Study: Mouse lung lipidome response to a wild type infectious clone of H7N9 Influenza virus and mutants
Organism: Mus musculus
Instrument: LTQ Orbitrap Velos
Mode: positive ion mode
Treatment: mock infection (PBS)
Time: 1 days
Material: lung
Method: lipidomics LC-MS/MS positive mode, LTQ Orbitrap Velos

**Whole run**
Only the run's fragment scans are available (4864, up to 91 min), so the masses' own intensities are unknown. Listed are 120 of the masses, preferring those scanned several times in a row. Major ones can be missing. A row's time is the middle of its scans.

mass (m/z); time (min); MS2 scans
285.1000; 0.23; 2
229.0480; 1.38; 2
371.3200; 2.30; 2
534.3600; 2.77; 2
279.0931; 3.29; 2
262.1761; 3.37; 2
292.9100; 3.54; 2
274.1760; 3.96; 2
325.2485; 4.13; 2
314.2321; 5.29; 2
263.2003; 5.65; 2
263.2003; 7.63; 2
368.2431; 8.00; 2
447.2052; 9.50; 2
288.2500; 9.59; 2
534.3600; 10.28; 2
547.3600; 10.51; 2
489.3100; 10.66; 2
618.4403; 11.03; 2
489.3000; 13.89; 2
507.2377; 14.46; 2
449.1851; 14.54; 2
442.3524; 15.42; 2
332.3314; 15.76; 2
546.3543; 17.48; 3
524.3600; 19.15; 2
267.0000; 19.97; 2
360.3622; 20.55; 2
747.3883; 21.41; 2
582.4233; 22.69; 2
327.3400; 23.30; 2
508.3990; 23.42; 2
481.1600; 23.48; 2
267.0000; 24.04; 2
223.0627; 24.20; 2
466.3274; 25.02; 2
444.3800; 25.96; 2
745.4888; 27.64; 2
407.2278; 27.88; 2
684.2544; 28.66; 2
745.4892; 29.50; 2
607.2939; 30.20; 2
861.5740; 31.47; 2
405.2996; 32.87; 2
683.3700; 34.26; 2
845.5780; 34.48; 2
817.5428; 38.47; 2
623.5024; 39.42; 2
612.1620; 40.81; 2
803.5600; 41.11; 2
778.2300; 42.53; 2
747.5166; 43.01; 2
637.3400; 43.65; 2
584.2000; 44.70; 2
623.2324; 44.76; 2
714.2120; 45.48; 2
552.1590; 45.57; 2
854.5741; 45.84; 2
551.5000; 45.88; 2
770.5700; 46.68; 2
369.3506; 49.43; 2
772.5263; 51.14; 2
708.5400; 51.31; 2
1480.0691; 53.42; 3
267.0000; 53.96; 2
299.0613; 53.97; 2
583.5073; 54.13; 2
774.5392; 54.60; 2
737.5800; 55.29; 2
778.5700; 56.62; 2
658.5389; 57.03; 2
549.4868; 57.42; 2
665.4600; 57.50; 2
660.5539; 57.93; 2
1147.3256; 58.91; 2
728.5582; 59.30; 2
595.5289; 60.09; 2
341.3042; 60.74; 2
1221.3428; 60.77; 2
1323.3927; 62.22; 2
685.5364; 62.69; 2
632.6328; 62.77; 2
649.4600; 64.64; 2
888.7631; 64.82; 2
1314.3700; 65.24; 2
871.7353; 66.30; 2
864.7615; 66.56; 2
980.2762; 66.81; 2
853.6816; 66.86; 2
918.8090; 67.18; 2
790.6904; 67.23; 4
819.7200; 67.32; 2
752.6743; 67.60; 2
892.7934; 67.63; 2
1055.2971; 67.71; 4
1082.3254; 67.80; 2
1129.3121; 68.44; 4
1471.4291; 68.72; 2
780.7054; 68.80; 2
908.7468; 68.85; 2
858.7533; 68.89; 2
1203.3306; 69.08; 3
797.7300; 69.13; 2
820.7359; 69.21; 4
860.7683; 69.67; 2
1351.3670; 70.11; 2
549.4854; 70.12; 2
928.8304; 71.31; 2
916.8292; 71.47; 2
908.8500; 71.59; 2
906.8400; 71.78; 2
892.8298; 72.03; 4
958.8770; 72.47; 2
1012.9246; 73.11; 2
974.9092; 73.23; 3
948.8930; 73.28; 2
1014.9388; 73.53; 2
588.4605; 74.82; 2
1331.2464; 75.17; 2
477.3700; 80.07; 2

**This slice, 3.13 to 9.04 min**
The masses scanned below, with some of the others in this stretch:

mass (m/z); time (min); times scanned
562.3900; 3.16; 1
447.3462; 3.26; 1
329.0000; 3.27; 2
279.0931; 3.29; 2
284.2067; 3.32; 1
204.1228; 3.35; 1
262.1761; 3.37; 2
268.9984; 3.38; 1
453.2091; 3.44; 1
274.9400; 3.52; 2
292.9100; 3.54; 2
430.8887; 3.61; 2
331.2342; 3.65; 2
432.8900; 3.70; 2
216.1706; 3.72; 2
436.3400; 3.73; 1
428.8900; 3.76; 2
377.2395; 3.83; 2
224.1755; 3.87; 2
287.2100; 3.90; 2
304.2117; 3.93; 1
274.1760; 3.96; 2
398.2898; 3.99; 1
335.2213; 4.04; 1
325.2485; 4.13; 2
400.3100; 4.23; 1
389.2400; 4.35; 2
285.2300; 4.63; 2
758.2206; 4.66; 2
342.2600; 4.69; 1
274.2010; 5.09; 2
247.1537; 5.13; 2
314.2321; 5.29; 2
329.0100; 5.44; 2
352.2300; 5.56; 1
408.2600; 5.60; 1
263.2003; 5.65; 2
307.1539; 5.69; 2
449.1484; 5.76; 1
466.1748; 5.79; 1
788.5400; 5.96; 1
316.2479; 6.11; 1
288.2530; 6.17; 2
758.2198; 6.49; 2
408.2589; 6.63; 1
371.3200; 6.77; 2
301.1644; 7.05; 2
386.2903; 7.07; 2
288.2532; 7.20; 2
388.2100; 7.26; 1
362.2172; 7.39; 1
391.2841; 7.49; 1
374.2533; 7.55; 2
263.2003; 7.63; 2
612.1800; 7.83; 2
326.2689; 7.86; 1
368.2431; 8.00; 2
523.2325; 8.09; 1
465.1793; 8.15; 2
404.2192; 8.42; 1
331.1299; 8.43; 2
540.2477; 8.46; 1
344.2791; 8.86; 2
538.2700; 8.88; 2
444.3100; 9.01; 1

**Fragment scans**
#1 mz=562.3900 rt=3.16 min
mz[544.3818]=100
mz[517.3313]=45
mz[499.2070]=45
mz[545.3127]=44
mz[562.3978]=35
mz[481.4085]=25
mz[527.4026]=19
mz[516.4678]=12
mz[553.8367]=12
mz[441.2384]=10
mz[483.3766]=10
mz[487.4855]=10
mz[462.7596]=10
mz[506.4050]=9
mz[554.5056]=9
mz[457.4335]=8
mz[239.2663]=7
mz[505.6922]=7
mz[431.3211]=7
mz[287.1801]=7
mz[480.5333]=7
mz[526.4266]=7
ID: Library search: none. No formula scored well. Precursor loses H2O to 544.3818, C2H7N to 517.3313.

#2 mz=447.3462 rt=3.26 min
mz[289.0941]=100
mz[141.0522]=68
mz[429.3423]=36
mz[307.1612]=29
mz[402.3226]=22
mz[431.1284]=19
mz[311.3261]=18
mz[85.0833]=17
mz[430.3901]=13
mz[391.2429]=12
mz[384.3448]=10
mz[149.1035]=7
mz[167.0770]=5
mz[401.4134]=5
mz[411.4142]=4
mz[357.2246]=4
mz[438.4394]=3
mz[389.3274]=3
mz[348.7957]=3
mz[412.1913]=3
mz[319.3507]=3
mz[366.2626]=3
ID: Tentative composition C28H47O4+. Some main peaks are unassigned, so the spectrum may be mixed.

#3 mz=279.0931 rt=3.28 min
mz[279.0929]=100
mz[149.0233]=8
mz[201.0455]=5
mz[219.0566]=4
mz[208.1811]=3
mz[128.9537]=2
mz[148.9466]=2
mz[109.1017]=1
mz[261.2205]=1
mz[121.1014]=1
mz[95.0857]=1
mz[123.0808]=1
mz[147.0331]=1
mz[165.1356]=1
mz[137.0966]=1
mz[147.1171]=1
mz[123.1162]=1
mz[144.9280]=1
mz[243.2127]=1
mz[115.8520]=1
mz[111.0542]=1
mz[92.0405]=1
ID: Tentative composition C18H16OP+.

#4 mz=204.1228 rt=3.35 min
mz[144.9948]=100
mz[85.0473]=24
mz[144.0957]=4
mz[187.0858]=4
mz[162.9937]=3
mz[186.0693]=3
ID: Composition C9H18NO4+; not identified further. A better scan would help confirm this. Some main peaks are unassigned, so the spectrum may be mixed.

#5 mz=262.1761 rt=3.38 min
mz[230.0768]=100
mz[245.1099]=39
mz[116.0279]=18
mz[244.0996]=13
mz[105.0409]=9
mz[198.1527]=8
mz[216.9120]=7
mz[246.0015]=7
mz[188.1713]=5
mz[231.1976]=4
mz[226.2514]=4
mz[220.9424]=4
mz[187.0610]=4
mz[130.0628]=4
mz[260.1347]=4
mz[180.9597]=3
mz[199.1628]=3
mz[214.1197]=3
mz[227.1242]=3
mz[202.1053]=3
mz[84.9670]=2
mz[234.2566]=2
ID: Tentative composition C11H24N3O4+. A better scan would help confirm this. Some main peaks are unassigned, so the spectrum may be mixed.

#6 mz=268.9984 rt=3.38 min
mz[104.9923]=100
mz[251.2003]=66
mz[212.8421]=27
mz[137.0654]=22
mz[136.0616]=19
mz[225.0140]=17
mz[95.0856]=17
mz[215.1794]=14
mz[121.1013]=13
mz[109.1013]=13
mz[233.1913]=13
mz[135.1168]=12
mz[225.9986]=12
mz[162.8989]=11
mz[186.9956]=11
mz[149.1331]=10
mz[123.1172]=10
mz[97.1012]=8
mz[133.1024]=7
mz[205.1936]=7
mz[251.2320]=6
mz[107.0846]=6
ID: Reads as salt cluster ion (C6H9O6Na4+). A better scan would help confirm this. Estimated probability 0.95.

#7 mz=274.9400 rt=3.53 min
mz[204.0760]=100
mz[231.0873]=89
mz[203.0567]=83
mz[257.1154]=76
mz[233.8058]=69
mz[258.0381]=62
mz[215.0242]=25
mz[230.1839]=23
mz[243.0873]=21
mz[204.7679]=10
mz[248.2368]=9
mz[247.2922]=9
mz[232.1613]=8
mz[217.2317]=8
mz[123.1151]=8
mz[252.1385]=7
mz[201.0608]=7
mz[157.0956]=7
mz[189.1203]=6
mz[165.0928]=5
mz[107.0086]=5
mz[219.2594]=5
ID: Reads as inorganic or metal-containing ion. A better scan would help confirm this. Estimated probability 0.78.

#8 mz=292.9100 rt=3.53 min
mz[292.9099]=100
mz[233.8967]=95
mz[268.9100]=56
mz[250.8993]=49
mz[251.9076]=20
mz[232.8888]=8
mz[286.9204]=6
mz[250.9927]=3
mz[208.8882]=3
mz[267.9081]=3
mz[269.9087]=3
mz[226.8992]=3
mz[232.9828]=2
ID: Reads as inorganic or metal-containing ion. Estimated probability 0.80.

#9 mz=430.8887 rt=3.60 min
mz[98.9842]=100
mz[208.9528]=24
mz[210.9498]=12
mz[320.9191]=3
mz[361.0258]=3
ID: Reads as inorganic or metal-containing ion. Estimated probability 0.80.

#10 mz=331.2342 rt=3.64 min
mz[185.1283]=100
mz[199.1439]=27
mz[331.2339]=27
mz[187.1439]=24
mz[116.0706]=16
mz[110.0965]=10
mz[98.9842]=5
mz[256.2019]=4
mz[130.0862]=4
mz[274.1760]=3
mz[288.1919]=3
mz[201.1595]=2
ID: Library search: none. Tentative formulas, best first: C15H31N4O4+ 0.12. Low-mass fragments fit 116.0706 C5H10NO2+, 110.0965 C7H12N+.

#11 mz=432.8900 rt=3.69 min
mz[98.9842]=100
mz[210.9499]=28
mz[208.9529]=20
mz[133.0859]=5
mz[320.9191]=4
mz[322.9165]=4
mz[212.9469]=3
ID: Reads as inorganic or metal-containing ion. Estimated probability 0.80.

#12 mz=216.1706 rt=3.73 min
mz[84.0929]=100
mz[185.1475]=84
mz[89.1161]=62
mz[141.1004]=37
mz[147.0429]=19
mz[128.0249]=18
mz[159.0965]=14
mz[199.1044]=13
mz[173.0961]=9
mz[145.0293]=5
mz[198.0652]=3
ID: Composition C10H22N3O2+; not identified further. A better scan would help confirm this. Some main peaks are unassigned, so the spectrum may be mixed.

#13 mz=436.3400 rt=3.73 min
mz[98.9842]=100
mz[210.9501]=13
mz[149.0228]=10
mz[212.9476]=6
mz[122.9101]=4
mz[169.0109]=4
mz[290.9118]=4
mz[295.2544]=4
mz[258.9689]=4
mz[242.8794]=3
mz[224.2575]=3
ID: Tentative composition C26H46NO4+. Some main peaks are unassigned, so the spectrum may be mixed.

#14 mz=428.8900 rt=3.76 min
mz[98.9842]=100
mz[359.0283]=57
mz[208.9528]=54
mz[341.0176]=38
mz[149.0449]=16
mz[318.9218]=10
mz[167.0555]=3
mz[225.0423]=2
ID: Tentatively Tris(1,3-dichloro-2-propyl) phosphate, O=P(OC(CCl)CCl)(OC(CCl)CCl)OC(CCl)CCl (C9H15Cl6O4P, [M+H]+). Estimated probability 0.62. Class: Organic phosphoric acids and derivatives.
Peak assignments: m/z 208.9528 C3H8Cl2O4P+
Possible structures for C9H15Cl6O4P [M+H]+ (probability): Tris(1,3-dichloro-2-propyl) phosphate, O=P(OC(CCl)CCl)(OC(CCl)CCl)OC(CCl)CCl (0.62) | tris(2,3-dichloropropyl) phosphate, O=P(OCC(Cl)CCl)(OCC(Cl)CCl)OCC(Cl)CCl (0.06) | tris(1,1-dichloropropan-2-yl) phosphate, CC(OP(=O)(OC(C)C(Cl)Cl)OC(C)C(Cl)Cl)C(Cl)Cl (0.05) | tris(1,2-dichloropropyl) phosphate, CC(Cl)C(Cl)OP(=O)(OC(Cl)C(C)Cl)OC(Cl)C(C)Cl (0.04) | bis(1,3-dichloropropan-2-yl) 2,3-dichloropropyl phosphate, O=P(OCC(Cl)CCl)(OC(CCl)CCl)OC(CCl)CCl (0.03) | none of these (0.20)

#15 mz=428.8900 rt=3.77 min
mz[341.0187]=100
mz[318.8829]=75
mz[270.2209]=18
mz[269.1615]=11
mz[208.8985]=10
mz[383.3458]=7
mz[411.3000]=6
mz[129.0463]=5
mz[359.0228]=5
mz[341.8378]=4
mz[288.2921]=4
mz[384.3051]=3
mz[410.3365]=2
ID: Composition C9H16Cl6O4P+; not identified further. A better scan would help confirm this. Some main peaks are unassigned, so the spectrum may be mixed.

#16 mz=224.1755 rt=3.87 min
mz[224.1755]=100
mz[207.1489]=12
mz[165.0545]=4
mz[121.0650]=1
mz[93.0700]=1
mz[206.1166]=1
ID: Tentative composition C12H22N3O+. Estimated probability 0.76.
Peak assignments: m/z 224.1755 C12H22N3O+ (precursor) | m/z 207.1489 C12H19N2O+ (loss of NH3) | m/z 121.0650 C8H9O+ (loss of C4H13N3) | m/z 93.0700 C7H9+ (loss of C5H13N3O)

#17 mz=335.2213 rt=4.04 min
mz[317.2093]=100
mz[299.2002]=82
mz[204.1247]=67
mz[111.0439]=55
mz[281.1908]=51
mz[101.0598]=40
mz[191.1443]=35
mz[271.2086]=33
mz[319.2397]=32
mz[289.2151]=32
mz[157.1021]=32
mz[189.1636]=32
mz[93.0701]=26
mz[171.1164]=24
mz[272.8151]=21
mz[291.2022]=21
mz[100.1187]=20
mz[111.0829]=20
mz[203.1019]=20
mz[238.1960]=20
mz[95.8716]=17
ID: Likely formula C20H30O4 ([M+H]+, ion C20H31O4+).

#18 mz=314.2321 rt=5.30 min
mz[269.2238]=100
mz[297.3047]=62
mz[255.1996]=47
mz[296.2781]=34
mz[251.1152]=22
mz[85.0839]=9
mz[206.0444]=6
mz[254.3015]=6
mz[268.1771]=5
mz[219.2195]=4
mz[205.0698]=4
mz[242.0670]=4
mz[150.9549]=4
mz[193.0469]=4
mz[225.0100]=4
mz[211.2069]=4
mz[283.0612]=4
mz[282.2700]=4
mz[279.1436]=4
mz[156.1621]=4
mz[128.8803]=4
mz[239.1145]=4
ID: Composition C17H32NO4+; not identified further. A better scan would help confirm this. Some main peaks are unassigned, so the spectrum may be mixed.

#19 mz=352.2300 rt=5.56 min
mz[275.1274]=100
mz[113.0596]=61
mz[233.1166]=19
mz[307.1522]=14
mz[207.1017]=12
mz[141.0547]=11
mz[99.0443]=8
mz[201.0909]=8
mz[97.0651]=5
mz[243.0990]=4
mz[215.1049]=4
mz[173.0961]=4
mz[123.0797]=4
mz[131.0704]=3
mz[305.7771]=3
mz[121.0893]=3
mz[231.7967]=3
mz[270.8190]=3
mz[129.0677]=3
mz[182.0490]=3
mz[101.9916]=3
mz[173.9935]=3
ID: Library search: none. No formula scored well. Low-mass fragments fit 141.0547 C7H9O3+, 113.0596 C6H9O2+, 99.0443 C5H7O2+, 97.0651 C6H9O+.

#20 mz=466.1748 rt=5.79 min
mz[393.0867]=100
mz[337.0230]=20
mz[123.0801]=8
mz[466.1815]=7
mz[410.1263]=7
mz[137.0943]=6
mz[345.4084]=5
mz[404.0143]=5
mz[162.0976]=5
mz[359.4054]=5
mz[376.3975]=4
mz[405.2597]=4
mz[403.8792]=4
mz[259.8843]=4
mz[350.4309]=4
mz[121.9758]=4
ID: Tentative composition C19H34NO8P2+. Another ion of the same compound would help confirm this. Estimated probability 0.62.
Peak assignments: m/z 393.0867 C15H23O8P2+ (loss of C4H11N) | m/z 337.0230 C11H15O8P2+ (loss of C8H19N) | m/z 123.0801 C8H11O+

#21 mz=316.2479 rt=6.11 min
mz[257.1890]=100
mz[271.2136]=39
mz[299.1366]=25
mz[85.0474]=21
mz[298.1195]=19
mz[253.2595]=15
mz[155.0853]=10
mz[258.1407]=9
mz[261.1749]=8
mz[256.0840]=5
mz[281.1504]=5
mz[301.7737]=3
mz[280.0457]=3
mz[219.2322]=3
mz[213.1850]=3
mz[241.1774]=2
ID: Tentative composition C17H34NO4+. Some main peaks are unassigned, so the spectrum may be mixed.

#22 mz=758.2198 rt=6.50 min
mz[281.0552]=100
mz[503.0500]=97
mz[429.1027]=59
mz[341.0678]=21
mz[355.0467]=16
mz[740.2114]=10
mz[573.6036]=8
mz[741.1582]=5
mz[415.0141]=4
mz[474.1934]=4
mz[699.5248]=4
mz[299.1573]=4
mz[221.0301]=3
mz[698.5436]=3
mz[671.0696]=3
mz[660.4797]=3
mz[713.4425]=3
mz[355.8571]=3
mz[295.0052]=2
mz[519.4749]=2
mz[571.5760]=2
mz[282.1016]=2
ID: Reads as siloxane background ion. A better scan would help confirm this. Estimated probability 0.93.

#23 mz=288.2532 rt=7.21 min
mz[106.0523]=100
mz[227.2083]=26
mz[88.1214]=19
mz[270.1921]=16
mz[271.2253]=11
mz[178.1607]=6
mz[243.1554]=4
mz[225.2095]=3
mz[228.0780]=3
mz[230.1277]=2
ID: Tentative composition C16H34NO3+. Some main peaks are unassigned, so the spectrum may be mixed.

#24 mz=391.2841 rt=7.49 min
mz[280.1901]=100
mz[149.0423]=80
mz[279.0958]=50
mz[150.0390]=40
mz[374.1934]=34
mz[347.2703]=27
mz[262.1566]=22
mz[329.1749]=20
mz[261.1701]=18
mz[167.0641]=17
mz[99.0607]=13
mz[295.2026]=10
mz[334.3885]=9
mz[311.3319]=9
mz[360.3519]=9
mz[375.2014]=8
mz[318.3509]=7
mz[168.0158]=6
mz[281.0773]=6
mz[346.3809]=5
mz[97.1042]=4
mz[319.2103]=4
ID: Tentative composition C24H39O4+. A better scan would help confirm this. Some main peaks are unassigned, so the spectrum may be mixed.

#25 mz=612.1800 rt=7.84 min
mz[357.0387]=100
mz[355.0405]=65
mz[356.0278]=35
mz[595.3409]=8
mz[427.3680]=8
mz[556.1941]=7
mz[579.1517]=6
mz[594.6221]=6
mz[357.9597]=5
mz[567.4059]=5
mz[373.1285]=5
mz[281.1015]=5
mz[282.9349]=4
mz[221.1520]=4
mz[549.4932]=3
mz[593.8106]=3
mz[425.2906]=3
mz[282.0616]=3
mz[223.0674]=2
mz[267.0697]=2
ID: Reads as siloxane background ion. A better scan would help confirm this. Estimated probability 0.79.

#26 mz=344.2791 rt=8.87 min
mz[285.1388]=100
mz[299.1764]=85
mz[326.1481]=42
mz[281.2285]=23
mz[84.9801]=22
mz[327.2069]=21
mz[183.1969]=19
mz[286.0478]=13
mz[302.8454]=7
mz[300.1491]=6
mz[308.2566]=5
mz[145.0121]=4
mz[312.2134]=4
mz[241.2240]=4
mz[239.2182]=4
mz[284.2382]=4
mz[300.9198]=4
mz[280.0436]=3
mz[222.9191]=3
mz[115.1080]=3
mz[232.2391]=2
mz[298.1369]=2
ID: Tentative composition C19H38NO4+. A better scan would help confirm this. Some main peaks are unassigned, so the spectrum may be mixed.

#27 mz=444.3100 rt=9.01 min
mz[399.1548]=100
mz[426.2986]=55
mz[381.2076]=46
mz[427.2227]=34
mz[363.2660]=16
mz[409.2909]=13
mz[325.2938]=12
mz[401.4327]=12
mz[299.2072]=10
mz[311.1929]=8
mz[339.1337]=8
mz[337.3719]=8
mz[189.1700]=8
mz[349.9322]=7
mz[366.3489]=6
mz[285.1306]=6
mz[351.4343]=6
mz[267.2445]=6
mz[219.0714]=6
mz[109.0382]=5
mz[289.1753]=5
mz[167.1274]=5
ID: Tentative composition C27H42NO4+. Some main peaks are unassigned, so the spectrum may be mixed.

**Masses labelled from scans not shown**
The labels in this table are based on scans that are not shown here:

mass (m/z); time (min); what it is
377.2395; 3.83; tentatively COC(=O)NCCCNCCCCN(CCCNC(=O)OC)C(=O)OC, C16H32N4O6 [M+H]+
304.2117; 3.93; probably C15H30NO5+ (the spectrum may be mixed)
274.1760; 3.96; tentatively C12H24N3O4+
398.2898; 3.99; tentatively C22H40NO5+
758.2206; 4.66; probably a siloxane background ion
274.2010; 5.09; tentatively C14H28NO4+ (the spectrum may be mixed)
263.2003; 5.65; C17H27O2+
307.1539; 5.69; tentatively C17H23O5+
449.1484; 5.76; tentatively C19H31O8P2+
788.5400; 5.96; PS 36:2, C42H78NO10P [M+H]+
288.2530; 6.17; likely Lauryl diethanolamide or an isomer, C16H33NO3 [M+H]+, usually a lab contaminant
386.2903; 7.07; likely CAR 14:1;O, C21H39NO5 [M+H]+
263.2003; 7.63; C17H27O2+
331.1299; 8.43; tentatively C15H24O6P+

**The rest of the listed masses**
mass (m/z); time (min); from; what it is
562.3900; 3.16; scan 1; unlabelled
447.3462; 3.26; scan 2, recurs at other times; tentatively C28H47O4+ (the spectrum may be mixed) (perhaps background, or a peak's tail)
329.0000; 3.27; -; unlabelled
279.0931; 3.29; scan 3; tentatively C18H16OP+
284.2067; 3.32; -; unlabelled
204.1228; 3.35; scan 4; probably C9H18NO4+ (the spectrum may be mixed)
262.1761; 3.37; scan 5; tentatively C11H24N3O4+ (the spectrum may be mixed)
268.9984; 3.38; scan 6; probably a salt cluster ion
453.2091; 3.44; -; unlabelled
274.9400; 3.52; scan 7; probably an inorganic or metal-containing ion
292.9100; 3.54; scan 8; probably an inorganic or metal-containing ion
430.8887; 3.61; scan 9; probably an inorganic or metal-containing ion
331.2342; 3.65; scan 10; unlabelled
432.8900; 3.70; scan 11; probably an inorganic or metal-containing ion
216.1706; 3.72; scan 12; probably C10H22N3O2+ (the spectrum may be mixed)
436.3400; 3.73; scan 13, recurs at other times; tentatively C26H46NO4+ (the spectrum may be mixed) (perhaps background, or a peak's tail)
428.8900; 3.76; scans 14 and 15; tentatively Tris(1,3-dichloro-2-propyl) phosphate, C9H15Cl6O4P [M+H]+, usually a lab contaminant
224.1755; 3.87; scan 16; tentatively C12H22N3O+
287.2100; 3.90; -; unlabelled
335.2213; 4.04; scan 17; probably C20H30O4 [M+H]+
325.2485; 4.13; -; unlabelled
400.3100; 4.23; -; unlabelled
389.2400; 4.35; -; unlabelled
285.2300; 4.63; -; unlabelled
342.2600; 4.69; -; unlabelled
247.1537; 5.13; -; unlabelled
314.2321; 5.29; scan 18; probably C17H32NO4+ (the spectrum may be mixed)
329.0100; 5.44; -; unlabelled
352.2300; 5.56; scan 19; unlabelled
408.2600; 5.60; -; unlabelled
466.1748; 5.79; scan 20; tentatively C19H34NO8P2+
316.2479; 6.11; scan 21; tentatively C17H34NO4+ (the spectrum may be mixed)
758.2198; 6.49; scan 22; probably a siloxane background ion
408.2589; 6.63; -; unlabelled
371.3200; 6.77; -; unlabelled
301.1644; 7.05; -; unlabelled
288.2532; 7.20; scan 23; tentatively C16H34NO3+ (the spectrum may be mixed)
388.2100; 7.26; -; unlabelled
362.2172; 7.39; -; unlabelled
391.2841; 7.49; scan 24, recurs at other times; tentatively C24H39O4+ (the spectrum may be mixed) (perhaps background, or a peak's tail)
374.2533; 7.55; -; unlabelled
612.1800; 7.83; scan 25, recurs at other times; probably a siloxane background ion (perhaps background, or a peak's tail)
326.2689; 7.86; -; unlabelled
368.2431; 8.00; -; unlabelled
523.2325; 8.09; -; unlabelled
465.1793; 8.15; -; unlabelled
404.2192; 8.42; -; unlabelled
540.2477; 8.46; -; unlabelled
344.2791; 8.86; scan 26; tentatively C19H38NO4+ (the spectrum may be mixed)
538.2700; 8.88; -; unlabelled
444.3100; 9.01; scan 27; tentatively C27H42NO4+ (the spectrum may be mixed)